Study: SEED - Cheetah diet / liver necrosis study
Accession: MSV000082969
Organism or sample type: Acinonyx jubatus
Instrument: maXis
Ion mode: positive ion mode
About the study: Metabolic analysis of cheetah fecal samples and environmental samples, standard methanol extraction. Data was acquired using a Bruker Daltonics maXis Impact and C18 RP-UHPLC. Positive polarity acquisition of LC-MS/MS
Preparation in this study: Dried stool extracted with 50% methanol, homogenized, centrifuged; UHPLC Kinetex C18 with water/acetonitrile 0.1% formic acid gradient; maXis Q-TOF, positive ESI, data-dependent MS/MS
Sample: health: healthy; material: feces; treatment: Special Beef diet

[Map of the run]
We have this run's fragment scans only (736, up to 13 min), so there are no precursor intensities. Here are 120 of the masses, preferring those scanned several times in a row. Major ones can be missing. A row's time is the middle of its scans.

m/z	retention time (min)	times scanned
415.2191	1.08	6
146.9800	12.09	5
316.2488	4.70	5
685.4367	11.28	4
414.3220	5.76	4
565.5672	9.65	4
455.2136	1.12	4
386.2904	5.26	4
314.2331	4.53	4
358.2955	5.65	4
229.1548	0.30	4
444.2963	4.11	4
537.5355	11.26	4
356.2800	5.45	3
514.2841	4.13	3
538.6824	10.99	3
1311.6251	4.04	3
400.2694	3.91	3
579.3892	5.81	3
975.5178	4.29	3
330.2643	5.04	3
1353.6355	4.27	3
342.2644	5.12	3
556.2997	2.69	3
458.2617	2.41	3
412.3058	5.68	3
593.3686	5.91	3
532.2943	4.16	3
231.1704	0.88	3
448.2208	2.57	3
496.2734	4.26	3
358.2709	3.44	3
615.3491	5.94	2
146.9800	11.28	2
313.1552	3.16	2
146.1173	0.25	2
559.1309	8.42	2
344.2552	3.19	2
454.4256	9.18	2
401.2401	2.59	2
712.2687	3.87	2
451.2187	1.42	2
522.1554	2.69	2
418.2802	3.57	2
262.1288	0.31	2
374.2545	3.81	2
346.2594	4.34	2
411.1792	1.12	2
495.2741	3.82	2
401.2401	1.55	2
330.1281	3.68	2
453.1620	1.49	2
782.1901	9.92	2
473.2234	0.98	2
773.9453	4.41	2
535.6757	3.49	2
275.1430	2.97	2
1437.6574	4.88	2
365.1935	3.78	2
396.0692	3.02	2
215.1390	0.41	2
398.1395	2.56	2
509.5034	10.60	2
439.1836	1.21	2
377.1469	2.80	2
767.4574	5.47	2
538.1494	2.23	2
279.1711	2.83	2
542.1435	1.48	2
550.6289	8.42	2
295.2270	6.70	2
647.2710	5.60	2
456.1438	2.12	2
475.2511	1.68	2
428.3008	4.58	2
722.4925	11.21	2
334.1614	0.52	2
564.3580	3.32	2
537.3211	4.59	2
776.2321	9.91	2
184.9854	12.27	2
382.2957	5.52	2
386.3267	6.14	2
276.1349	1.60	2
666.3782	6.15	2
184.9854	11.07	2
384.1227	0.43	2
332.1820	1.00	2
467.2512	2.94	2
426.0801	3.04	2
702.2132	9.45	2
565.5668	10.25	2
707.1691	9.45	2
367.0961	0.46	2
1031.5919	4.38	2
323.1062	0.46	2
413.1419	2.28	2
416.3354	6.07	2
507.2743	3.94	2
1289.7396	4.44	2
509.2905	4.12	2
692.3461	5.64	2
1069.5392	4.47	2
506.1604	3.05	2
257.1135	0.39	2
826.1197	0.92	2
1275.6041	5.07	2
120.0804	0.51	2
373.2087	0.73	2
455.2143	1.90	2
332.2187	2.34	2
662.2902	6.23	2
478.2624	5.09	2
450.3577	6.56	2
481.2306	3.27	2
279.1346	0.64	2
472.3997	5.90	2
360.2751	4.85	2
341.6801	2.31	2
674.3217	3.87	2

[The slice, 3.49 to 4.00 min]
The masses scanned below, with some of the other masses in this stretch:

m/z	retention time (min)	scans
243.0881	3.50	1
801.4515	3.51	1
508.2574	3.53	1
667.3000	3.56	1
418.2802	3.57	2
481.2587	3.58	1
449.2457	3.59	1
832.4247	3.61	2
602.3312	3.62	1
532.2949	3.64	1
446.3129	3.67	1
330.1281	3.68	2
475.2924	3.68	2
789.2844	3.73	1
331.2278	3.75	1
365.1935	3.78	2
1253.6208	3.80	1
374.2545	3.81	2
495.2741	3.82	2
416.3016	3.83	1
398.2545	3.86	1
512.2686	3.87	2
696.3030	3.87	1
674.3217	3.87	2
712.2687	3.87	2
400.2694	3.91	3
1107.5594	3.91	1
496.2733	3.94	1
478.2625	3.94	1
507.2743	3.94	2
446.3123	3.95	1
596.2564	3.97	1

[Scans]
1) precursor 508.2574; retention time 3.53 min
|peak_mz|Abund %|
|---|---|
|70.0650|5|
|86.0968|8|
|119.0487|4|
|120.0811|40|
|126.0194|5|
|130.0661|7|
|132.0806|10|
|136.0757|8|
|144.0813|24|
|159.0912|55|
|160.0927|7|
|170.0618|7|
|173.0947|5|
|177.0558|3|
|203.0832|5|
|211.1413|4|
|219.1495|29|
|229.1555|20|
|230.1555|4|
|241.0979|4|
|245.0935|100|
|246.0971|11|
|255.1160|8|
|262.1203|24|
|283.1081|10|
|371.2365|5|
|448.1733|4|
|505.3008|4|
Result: By mass alone: 159.0912 C10H11N2+, 144.0813 C10H10N+, 136.0757 C8H10NO+, 132.0806 C9H10N+, 120.0811 C8H10N+, 86.0968 C5H12N+. Formula: undetermined. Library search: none.

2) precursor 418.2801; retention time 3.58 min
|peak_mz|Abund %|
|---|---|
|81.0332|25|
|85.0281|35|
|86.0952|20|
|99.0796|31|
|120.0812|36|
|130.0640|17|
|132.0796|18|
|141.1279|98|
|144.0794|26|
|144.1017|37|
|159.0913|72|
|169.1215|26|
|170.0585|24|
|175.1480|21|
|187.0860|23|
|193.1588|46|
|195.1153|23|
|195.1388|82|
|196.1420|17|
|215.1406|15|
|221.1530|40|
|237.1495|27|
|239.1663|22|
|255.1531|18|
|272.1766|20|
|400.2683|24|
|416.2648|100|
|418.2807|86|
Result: Best ion formula, uncertain: C21H40NO7+.

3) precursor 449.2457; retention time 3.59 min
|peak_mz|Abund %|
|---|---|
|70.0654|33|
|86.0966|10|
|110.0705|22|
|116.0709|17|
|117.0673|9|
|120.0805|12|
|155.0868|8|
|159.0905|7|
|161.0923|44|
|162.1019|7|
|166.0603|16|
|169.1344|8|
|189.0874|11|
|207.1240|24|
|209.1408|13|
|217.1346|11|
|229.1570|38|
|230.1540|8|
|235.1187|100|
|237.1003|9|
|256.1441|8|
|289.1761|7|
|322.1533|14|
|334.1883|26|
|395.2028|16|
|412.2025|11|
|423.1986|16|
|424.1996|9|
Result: Reads as magnesium adduct ion (MgC17H37N4O8+). Estimated probability 0.81.

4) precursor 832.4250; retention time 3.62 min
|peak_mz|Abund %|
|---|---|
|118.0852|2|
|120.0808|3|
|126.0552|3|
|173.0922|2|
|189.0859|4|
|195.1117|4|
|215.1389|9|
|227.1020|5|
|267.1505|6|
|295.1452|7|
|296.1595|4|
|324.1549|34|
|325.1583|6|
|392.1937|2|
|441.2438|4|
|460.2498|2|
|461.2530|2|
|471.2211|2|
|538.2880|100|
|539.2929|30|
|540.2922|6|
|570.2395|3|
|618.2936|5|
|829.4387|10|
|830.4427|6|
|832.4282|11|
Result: C43H58N7O10+; most likely C43H57N7O10 as [M+H]+. No structure assigned. Estimated probability 0.91.
Ranked candidates for C43H57N7O10 [M+H]+: CC(C)C(NC(=O)C1CCCN1C(=O)C(CCC(=O)O)NC(=O)C1CCCN1C(=O)C1CCCN1C(=O)C(Cc1ccccc1)NC(=O)C(N)Cc1ccccc1)C(=O)O (in silico): 0.18; not listed: 0.82
Peak assignments: 832.4282 = C43H58N7O10+ (precursor); 618.2936 = C33H40N5O7+; 538.2880 = C25H40N5O8+; 324.1549 = C15H22N3O5+; 296.1595 = C14H22N3O4+; 295.1452 = C18H19N2O2+; 227.1020 = C10H15N2O4+; 215.1389 = C10H19N2O3+

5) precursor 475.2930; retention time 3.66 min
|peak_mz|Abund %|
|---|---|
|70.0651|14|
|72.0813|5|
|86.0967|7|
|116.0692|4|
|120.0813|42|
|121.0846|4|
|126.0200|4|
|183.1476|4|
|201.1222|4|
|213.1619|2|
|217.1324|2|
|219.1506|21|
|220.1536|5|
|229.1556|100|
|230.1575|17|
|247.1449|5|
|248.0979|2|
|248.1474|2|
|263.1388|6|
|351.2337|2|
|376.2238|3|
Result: C25H39N4O5+; most likely C25H38N4O5 as [M+H]+. No structure assigned.

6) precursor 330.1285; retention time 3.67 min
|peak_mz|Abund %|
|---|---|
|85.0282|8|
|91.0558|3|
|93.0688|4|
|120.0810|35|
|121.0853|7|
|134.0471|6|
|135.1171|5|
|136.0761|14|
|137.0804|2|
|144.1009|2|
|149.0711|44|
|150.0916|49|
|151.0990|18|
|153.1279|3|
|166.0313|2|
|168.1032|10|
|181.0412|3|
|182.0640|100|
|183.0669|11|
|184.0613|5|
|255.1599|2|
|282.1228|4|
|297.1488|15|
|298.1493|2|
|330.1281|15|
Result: Ufiprazole, C17H19N3O2S, [M+H]+, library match (level 2). SMILES COc1ccc2[nH]c(SCc3ncc(C)c(OC)c3C)nc2c1.
Peak assignments: 330.1281 = C17H20N3O2S+ (precursor); 282.1228 = C16H16N3O2+ loss of CH4S; 182.0640 = C9H12NOS+ from *SCc1ncc(C)c(OC)c1C; 166.0313 = C8H8NOS+; 151.0990 = C9H13NO+•; 150.0916 = C9H12NO+ from *Cc1ncc(C)c(OC)c1C; 149.0711 = C8H9N2O+ from *c1nc2cc(OC)ccc2[nH]1; 136.0761 = C8H10NO+ from *c1ncc(C)c(OC)c1C; 120.0810 = C8H10N+

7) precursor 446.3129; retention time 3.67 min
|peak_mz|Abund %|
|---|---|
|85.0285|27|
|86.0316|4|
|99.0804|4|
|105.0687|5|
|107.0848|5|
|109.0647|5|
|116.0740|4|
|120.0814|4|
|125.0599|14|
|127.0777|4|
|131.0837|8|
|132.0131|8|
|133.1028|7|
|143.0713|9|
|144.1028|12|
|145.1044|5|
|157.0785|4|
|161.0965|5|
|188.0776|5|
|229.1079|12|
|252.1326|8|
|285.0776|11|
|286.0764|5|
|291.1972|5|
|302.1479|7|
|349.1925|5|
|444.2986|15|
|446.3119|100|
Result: Best ion formula, uncertain: C23H44NO7+. This scan alone may not settle the call.

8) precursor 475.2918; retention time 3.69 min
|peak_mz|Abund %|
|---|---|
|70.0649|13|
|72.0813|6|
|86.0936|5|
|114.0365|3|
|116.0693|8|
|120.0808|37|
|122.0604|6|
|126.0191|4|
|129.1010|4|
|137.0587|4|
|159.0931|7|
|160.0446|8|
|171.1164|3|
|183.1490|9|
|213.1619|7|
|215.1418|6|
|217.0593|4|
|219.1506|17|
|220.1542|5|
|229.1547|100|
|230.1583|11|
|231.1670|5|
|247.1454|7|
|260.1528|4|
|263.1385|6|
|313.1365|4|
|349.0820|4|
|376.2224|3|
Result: C25H39N4O5+; most likely C25H38N4O5 as [M+H]+. No structure assigned. Estimated probability 0.93.
Ranked candidates for C25H38N4O5 [M+H]+: CCC(C)C(NC(=O)C1CCCN1C(=O)C(Cc1ccccc1)NC(=O)C(N)C(C)C)C(=O)O (in silico): 0.12; CC(C)CC(NC(=O)C1CCCN1C(=O)C(Cc1ccccc1)NC(=O)C(N)C(C)C)C(=O)O (in silico): 0.05; not listed: 0.83
Peak assignments: 263.1385 = C14H19N2O3+; 229.1547 = C11H21N2O3+; 183.1490 = C10H19N2O+; 122.0604 = C7H8NO+; 120.0808 = C8H10N+; 72.0813 = C4H10N+; 70.0649 = C4H8N+

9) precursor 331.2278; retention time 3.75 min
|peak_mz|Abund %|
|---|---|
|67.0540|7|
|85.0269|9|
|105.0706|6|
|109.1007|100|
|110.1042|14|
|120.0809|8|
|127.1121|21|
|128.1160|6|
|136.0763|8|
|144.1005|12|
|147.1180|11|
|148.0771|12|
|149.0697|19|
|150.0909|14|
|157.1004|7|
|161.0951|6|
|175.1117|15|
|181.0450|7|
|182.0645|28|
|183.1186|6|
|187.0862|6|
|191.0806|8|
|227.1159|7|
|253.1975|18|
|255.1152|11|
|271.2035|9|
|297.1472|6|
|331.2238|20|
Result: The ion is C21H31O3+. This scan alone may not settle the call.

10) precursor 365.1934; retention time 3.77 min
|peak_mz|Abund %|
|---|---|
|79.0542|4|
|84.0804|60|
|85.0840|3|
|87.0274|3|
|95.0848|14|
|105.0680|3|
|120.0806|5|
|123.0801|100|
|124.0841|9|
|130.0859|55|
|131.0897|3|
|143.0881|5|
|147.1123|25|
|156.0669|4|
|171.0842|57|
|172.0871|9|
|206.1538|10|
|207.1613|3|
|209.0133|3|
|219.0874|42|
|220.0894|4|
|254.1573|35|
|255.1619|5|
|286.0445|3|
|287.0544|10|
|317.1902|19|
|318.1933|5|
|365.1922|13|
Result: C16H33N2O3S2+; most likely C16H32N2O3S2 as [M+H]+. No structure assigned. Estimated probability 0.76.
Ranked candidates for C16H32N2O3S2 [M+H]+: CSCCC(CCCCC(=O)NCCCCC(N)C(=O)O)SC (in silico): 0.18; not listed: 0.82
Peak assignments: 365.1922 = C16H33N2O3S2+ (precursor); 317.1902 = C15H29N2O3S+ loss of CH4S; 254.1573 = C14H24NOS+; 219.0874 = C10H19OS2+; 206.1538 = C13H20NO+; 171.0842 = C9H15OS+; 147.1123 = C6H15N2O2+; 143.0881 = C8H15S+; 130.0859 = C6H12NO2+; 123.0801 = C8H11O+; 120.0806 = C8H10N+; 95.0848 = C7H11+; 84.0804 = C5H10N+

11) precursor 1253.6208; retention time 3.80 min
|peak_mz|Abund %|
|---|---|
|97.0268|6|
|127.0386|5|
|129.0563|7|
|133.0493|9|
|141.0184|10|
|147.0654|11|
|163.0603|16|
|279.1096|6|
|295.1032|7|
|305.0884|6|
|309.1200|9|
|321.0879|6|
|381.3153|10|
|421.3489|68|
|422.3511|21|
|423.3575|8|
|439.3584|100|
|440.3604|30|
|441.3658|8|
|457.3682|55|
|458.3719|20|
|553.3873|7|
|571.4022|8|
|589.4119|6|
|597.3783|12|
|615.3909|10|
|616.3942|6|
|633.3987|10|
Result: Tentatively CC1OC(OC2C(OC3C(OC4CCC5(C)C(CCC6(C)C5CC=C5C7CC(C)(C)C(O)C(OC8OCC(O)C(OC9OC(CO)C(O)C(O)C9O)C8O)C7(C)CCC56C)C4(C)CO)OC(C(=O)O)C(O)C3O)OC(CO)C(O)C2O)C(O)C(O)C1O or a related isomer (C59H96O28, [M+H]+). Estimated probability 0.52. Class: Prenol lipids.
Peak assignments: 457.3682 = C30H49O3+; 439.3584 = C30H47O2+; 381.3153 = C27H41O+; 295.1032 = C11H19O9+; 163.0603 = C6H11O5+; 147.0654 = C6H11O4+; 141.0184 = C6H5O4+; 133.0493 = C5H9O4+; 127.0386 = C6H7O3+

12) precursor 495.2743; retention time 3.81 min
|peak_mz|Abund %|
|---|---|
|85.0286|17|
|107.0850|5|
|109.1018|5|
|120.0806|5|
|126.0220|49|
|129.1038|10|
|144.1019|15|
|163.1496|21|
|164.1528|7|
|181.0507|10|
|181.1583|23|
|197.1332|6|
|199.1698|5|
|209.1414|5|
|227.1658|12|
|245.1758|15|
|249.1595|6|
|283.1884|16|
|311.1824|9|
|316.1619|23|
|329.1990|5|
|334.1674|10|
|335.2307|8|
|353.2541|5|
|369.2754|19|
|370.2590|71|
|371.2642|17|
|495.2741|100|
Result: C22H43N2O8S+; most likely C22H42N2O8S as [M+H]+. No structure assigned. Estimated probability 0.84.
Ranked candidates for C22H42N2O8S [M+H]+: C[N+](C)(C)CC(CC(=O)[O-])OC(=O)CCCCCCCCCCCC(=O)NCCS(=O)(=O)O (in silico): 0.21; not listed: 0.79
Peak assignments: 495.2741 = C22H43N2O8S+ (precursor); 370.2590 = C20H36NO5+; 369.2754 = C20H37N2O4+; 353.2541 = C17H37O7+; 334.1674 = C15H28NO5S+; 316.1619 = C14H24N2O6+•; 311.1824 = C12H27N2O7+; 249.1595 = C14H21N2O2+; 227.1658 = C16H21N+•; 199.1698 = C12H23O2+; 197.1332 = C15H17+; 181.1583 = C12H21O+; 144.1019 = C7H14NO2+; 126.0220 = C2H8NO3S+; 120.0806 = C8H10N+; 109.1018 = C8H13+; 107.0850 = C8H11+; 85.0286 = C4H5O2+

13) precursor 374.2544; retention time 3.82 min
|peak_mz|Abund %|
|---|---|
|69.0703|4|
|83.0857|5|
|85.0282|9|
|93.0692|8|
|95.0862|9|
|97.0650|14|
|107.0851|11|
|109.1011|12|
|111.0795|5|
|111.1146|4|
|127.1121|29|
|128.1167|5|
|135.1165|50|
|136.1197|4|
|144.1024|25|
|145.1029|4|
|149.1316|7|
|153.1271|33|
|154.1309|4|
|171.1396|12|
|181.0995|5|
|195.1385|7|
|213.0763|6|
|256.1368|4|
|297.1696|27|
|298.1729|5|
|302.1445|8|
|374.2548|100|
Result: C19H36NO6+; most likely C19H35NO6 as [M+H]+. No structure assigned. Estimated probability 0.79.
Ranked candidates for C19H35NO6 [M+H]+: CCCCCC(O)C1CCC(CC(=O)OC(CC(=O)[O-])C[N+](C)(C)C)O1 (in silico): 0.12; not listed: 0.88
Peak assignments: 374.2548 = C19H36NO6+ (precursor); 297.1696 = C16H25O5+; 195.1385 = C12H19O2+; 153.1271 = C10H17O+; 149.1316 = C11H17+; 144.1024 = C7H14NO2+; 135.1165 = C10H15+; 127.1121 = C8H15O+; 111.0795 = C7H11O+; 109.1011 = C8H13+; 107.0851 = C8H11+; 97.0650 = C6H9O+; 95.0862 = C7H11+; 93.0692 = C7H9+; 85.0282 = C4H5O2+; 83.0857 = C6H11+; 69.0703 = C5H9+

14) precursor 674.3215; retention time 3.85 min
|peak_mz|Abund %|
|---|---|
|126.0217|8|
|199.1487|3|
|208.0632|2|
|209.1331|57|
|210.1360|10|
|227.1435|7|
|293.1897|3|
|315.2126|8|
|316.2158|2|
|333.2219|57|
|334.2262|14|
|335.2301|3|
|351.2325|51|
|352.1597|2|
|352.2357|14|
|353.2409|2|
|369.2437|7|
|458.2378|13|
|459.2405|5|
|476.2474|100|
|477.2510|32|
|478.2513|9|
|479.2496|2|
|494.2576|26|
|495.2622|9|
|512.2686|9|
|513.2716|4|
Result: Best ion formula, uncertain: C32H52NO12S+. Estimated probability 0.59.
Ranked candidates for C32H51NO12S [M+H]+: CC(CCC(=O)NCCS(=O)(=O)O)C1CCC2C3C(O)CC4=CC(=O)CCC4(C)C3CC(OC3OC(CO)C(O)C(O)C3O)C12C (in silico): 0.08; CC(CCC(=O)NCCS(=O)(=O)O)C1CCC2C3C(OC4OC(CO)C(O)C(O)C4O)CC4=CC(=O)CCC4(C)C3CC(O)C12C (in silico): 0.04; not listed: 0.88
Peak assignments: 494.2576 = C26H40NO6S+; 458.2378 = C22H36NO9+; 369.2437 = C24H33O3+; 351.2325 = C24H31O2+; 333.2219 = C24H29O+; 315.2126 = C21H31S+; 227.1435 = C16H19O+; 209.1331 = C16H17+; 126.0217 = C2H8NO3S+

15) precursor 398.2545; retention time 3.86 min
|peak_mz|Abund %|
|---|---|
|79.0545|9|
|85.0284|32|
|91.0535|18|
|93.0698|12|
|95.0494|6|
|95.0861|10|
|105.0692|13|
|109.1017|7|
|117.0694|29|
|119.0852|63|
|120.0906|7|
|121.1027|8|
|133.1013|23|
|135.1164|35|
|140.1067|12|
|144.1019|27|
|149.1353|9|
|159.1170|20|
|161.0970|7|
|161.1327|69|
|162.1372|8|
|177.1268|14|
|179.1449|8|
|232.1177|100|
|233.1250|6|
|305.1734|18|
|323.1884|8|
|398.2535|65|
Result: C21H36NO6+; most likely C21H35NO6 as [M+H]+. No structure assigned. Estimated probability 0.76.
Peak assignments: 398.2535 = C21H36NO6+ (precursor); 305.1734 = C18H25O4+; 232.1177 = C10H18NO5+; 177.1268 = C12H17O+; 161.1327 = C12H17+; 159.1170 = C12H15+; 144.1019 = C7H14NO2+; 140.1067 = C8H14NO+; 135.1164 = C10H15+; 133.1013 = C10H13+; 119.0852 = C9H11+; 117.0694 = C9H9+; 109.1017 = C8H13+; 105.0692 = C8H9+; 95.0861 = C7H11+; 95.0494 = C6H7O+; 93.0698 = C7H9+; 91.0535 = C7H7+; 85.0284 = C4H5O2+; 79.0545 = C6H7+

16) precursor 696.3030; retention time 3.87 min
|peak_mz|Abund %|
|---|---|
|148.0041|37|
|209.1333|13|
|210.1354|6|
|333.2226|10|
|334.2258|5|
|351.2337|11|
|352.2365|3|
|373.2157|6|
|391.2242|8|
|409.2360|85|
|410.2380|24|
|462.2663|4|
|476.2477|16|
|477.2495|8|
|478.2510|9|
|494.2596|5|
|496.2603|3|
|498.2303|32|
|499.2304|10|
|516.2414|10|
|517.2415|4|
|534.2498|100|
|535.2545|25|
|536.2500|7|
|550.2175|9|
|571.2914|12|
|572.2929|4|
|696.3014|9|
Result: Best ion formula, uncertain: C32H51NNaO12S+. Estimated probability 0.69.
Ranked candidates for C32H51NO12S [M+Na]+: CC(CCC(=O)NCCS(=O)(=O)O)C1CCC2C3C(O)CC4=CC(=O)CCC4(C)C3CC(OC3OC(CO)C(O)C(O)C3O)C12C (in silico): 0.12; CC(CCC(=O)NCCS(=O)(=O)O)C1CCC2C3C(OC4OC(CO)C(O)C(O)C4O)CC4=CC(=O)CCC4(C)C3CC(O)C12C (in silico): 0.03; not listed: 0.85
Peak assignments: 696.3014 = C32H51NNaO12S+ (precursor); 534.2498 = C26H41NNaO7S+; 499.2304 = C26H36NaO8+; 494.2596 = C22H40NO11+; 409.2360 = C24H34NaO4+; 391.2242 = C24H32NaO3+; 148.0041 = C2H7NNaO3S+

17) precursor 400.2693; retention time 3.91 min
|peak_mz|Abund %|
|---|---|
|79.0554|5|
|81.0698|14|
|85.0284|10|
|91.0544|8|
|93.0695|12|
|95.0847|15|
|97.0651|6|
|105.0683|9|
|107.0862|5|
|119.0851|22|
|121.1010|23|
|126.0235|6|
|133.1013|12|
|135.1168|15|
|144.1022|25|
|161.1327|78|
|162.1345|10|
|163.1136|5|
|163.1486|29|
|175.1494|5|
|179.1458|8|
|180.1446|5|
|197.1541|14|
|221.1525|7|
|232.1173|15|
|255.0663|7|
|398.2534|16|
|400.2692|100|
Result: C21H38NO6+; most likely C21H37NO6 as [M+H]+. No structure assigned. Estimated probability 0.72.
Peak assignments: 400.2692 = C21H38NO6+ (precursor); 232.1173 = C10H18NO5+; 221.1525 = C14H21O2+; 197.1541 = C12H21O2+; 163.1486 = C12H19+; 161.1327 = C12H17+; 144.1022 = C7H14NO2+; 135.1168 = C10H15+; 133.1013 = C10H13+; 121.1010 = C9H13+; 119.0851 = C9H11+; 107.0862 = C8H11+; 97.0651 = C6H9O+; 95.0847 = C7H11+; 93.0695 = C7H9+; 91.0544 = C7H7+; 85.0284 = C4H5O2+; 81.0698 = C6H9+

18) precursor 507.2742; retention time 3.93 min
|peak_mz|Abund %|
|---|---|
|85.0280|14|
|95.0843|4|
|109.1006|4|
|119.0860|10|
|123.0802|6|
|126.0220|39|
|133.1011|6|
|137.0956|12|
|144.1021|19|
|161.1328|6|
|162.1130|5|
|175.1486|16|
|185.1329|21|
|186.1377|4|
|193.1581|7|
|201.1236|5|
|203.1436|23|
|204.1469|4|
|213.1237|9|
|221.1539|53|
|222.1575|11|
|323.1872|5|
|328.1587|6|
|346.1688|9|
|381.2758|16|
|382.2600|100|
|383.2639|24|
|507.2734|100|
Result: Best ion formula, uncertain: C23H43N2O8S+. Estimated probability 0.51.
Peak assignments: 507.2734 = C23H43N2O8S+ (precursor); 382.2600 = C21H36NO5+; 381.2758 = C21H37N2O4+; 346.1688 = C16H28NO5S+; 328.1587 = C16H26NO4S+; 323.1872 = C15H31O5S+; 221.1539 = C14H21O2+; 213.1237 = C10H17N2O3+; 203.1436 = C14H19O+; 201.1236 = C9H17N2O3+; 193.1581 = C13H21O+; 185.1329 = C14H17+; 175.1486 = C13H19+; 162.1130 = C7H16NO3+; 161.1328 = C12H17+; 144.1021 = C7H14NO2+; 137.0956 = C9H13O+; 133.1011 = C10H13+; 126.0220 = C2H8NO3S+; 123.0802 = C8H11O+; 119.0860 = C9H11+; 109.1006 = C8H13+; 85.0280 = C4H5O2+

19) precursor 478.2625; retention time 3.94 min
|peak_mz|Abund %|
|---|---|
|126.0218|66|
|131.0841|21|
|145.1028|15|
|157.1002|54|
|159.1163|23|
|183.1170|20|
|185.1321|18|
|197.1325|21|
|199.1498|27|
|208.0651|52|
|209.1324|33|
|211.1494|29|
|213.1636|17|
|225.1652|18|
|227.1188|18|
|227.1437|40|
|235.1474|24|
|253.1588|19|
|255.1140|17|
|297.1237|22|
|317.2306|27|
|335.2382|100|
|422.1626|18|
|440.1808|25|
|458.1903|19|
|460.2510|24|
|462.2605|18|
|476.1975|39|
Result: Likely CC(CCC(=O)NCCS(=O)(=O)O)C1CCC2C3C(O)CC4CC(=O)CCC4(C)C3CC(O)C12C or a close isomer (C26H43NO7S, [M+H-2H2O]+). Estimated probability 0.70.
Peak assignments: 460.2510 = C26H38NO4S+ loss of H2O; 335.2382 = C24H31O+; 253.1588 = C18H21O+; 235.1474 = C18H19+; 227.1437 = C16H19O+; 213.1636 = C16H21+; 209.1324 = C16H17+; 197.1325 = C15H17+; 185.1321 = C14H17+; 183.1170 = C14H15+; 159.1163 = C12H15+; 157.1002 = C12H13+; 126.0218 = C2H8NO3S+

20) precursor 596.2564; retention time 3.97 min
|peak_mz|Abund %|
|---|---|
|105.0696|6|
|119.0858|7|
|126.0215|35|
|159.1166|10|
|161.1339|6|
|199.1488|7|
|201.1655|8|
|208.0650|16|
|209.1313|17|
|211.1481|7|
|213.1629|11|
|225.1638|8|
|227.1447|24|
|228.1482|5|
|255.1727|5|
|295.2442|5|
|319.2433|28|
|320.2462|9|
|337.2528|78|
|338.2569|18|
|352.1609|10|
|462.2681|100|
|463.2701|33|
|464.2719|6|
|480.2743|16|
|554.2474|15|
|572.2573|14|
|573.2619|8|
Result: Tentatively 3-Sulfocholyltaurine, CC(CCC(=O)NCCS(=O)(=O)O)C1CCC2C3C(O)CC4CC(OS(=O)(=O)O)CCC4(C)C3CC(O)C12C or a related isomer (C26H45NO10S2, [M+H]+). Estimated probability 0.52.
Ranked candidates for C26H45NO10S2 [M+H]+: 3-Sulfocholyltaurine, CC(CCC(=O)NCCS(=O)(=O)O)C1CCC2C3C(O)CC4CC(OS(=O)(=O)O)CCC4(C)C3CC(O)C12C: 0.40; CC(CCC(=O)NCCS(=O)(=O)O)C1CCC2C3C(OS(=O)(=O)O)CC4CC(O)CCC4(C)C3CC(O)C12C: 0.13; CC(CCC(=O)NCCS(=O)(=O)O)C1CCC2C3C(OS(=O)(=O)O)C(O)C4CC(O)CCC4(C)C3CCC12C: 0.06; not listed: 0.41
Peak assignments: 554.2474 = C24H44NO9S2+ loss of C2H2O; 337.2528 = C24H33O+; 319.2433 = C24H31+; 295.2442 = C19H35S+; 225.1638 = C17H21+; 213.1629 = C16H21+; 211.1481 = C16H19+; 199.1488 = C15H19+; 159.1166 = C12H15+; 126.0215 = C2H8NO3S+; 119.0858 = C9H11+; 105.0696 = C8H9+

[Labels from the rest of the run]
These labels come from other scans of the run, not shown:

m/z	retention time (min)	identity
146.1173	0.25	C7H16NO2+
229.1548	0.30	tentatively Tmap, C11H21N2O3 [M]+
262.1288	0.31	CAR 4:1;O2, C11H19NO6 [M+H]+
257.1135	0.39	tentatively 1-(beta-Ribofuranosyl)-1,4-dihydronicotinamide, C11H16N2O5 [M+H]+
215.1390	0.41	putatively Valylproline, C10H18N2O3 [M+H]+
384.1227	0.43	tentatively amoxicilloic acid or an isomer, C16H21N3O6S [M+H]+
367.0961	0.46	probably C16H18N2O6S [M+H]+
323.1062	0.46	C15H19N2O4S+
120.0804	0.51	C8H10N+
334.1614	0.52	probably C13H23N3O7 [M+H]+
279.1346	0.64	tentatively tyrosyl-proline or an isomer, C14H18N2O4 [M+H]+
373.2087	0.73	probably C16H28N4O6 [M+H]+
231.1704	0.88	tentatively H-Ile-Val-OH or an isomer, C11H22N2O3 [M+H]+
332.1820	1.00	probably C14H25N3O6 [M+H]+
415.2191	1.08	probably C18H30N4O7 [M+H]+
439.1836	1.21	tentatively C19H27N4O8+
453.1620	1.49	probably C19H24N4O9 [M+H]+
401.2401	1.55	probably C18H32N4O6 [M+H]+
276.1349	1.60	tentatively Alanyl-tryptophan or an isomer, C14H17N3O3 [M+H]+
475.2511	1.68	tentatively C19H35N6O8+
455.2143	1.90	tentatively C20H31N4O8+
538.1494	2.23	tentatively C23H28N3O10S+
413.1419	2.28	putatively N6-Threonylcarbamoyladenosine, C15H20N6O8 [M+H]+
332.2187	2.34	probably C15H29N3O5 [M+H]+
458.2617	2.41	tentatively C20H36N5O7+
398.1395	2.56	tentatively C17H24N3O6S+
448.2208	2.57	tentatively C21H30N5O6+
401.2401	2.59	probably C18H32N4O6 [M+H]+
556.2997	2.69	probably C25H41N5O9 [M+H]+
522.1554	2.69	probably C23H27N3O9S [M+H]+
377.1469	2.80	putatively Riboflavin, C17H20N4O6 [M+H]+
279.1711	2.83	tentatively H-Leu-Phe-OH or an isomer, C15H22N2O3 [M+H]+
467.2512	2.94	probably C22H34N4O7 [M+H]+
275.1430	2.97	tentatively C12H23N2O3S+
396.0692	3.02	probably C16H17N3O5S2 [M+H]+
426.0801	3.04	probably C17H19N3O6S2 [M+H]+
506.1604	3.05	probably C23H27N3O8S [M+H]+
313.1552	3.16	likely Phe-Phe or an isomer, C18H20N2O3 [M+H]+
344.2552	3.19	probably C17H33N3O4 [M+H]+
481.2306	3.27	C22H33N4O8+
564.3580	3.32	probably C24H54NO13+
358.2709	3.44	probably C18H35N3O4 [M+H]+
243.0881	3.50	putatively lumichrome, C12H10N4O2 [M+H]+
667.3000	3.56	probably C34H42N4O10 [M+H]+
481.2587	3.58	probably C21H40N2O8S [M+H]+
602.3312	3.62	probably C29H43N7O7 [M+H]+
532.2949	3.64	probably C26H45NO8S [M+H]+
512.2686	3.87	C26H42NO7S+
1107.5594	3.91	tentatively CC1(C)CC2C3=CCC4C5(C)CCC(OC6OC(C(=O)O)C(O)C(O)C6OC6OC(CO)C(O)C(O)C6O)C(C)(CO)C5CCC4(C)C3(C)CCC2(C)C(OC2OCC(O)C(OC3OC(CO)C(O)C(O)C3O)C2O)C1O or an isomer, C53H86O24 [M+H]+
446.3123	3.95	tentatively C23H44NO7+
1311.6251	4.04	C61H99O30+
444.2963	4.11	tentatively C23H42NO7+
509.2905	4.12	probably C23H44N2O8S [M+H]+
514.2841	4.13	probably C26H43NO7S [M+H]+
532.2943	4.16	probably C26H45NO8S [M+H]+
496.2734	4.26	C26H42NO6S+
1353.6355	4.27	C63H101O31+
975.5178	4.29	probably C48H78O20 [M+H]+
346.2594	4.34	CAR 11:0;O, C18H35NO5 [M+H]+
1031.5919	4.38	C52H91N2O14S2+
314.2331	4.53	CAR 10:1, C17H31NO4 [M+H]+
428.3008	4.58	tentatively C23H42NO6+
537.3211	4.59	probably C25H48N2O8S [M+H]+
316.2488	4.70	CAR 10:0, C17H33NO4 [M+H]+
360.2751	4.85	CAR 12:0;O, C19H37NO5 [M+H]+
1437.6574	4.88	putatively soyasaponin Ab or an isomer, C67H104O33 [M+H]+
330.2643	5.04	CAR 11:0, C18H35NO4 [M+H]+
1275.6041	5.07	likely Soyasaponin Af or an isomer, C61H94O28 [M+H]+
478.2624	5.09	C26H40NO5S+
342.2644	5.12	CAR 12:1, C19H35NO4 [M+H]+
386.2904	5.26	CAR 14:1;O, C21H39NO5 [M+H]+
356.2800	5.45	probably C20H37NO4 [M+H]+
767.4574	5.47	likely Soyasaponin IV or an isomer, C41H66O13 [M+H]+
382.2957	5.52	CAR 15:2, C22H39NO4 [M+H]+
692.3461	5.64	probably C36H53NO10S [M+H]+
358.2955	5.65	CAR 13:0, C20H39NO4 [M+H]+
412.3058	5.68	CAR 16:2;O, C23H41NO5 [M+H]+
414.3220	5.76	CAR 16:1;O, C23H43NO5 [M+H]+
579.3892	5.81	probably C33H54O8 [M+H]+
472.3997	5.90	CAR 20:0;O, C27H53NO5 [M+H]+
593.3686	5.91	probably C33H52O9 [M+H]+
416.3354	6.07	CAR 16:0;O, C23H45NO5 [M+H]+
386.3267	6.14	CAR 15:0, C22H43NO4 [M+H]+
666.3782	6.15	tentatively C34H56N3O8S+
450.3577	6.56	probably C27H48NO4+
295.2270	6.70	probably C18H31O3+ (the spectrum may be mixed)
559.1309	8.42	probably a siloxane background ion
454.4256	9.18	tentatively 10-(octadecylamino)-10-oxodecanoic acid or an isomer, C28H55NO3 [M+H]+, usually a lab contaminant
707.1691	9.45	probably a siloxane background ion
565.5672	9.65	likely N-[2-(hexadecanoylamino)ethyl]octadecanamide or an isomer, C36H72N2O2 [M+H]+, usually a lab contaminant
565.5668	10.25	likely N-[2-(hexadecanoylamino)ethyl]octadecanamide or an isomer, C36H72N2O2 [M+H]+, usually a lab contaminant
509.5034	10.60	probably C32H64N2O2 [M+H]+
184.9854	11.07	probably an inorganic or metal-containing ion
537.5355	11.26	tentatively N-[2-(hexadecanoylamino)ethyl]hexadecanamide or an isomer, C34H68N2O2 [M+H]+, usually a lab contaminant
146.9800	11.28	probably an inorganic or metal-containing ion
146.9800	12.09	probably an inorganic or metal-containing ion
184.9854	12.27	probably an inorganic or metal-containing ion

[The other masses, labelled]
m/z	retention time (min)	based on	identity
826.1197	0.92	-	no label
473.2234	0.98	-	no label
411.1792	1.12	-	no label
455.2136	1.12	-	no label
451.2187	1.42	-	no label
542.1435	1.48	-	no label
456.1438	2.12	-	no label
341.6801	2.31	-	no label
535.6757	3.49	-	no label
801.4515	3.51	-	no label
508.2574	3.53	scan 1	no label
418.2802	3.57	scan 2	tentatively C21H40NO7+
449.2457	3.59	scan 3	probably a magnesium adduct ion
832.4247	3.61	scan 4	probably C43H57N7O10 [M+H]+
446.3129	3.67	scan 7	tentatively C23H44NO7+
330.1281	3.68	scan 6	putatively Ufiprazole, C17H19N3O2S [M+H]+
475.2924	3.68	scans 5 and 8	probably C25H38N4O5 [M+H]+
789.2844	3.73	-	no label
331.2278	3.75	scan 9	probably C21H31O3+
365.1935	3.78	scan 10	probably C16H32N2O3S2 [M+H]+
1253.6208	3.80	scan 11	tentatively CC1OC(OC2C(OC3C(OC4CCC5(C)C(CCC6(C)C5CC=C5C7CC(C)(C)C(O)C(OC8OCC(O)C(OC9OC(CO)C(O)C(O)C9O)C8O)C7(C)CCC56C)C4(C)CO)OC(C(=O)O)C(O)C3O)OC(CO)C(O)C2O)C(O)C(O)C1O or an isomer, C59H96O28 [M+H]+
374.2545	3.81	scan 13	probably C19H35NO6 [M+H]+
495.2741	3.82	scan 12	probably C22H42N2O8S [M+H]+
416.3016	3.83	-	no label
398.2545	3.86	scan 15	probably C21H35NO6 [M+H]+
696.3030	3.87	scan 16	tentatively C32H51NNaO12S+
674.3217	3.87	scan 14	tentatively C32H52NO12S+
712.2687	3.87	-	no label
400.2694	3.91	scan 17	probably C21H37NO6 [M+H]+
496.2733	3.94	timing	probably [M+H-H2O]+ of the molecule that gives 478.2625 (C26H43NO7S)
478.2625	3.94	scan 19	likely CC(CCC(=O)NCCS(=O)(=O)O)C1CCC2C3C(O)CC4CC(=O)CCC4(C)C3CC(O)C12C or an isomer, C26H43NO7S [M+H-2H2O]+
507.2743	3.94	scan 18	tentatively C23H43N2O8S+
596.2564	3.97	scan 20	tentatively 3-Sulfocholyltaurine or an isomer, C26H45NO10S2 [M+H]+
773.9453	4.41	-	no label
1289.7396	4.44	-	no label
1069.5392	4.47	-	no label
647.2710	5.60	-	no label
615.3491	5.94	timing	probably [M+Na]+ of the molecule that gives 593.3686 (C33H52O9)
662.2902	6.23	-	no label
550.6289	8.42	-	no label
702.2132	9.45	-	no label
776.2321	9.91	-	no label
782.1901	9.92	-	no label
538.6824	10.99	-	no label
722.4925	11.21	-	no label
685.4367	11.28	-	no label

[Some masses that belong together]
- At 3.94 min, 2 masses probably come from one molecule, likely CC(CCC(=O)NCCS(=O)(=O)O)C1CCC2C3C(O)CC4CC(=O)CCC4(C)C3CC(O)C12C or an isomer (C26H43NO7S): 478.2625 [M+H-2H2O]+ and 496.2733 [M+H-H2O]+.
- At 5.91 min, 2 masses probably come from one molecule, C33H52O9: 593.3686 [M+H]+ and 615.3491 [M+Na]+.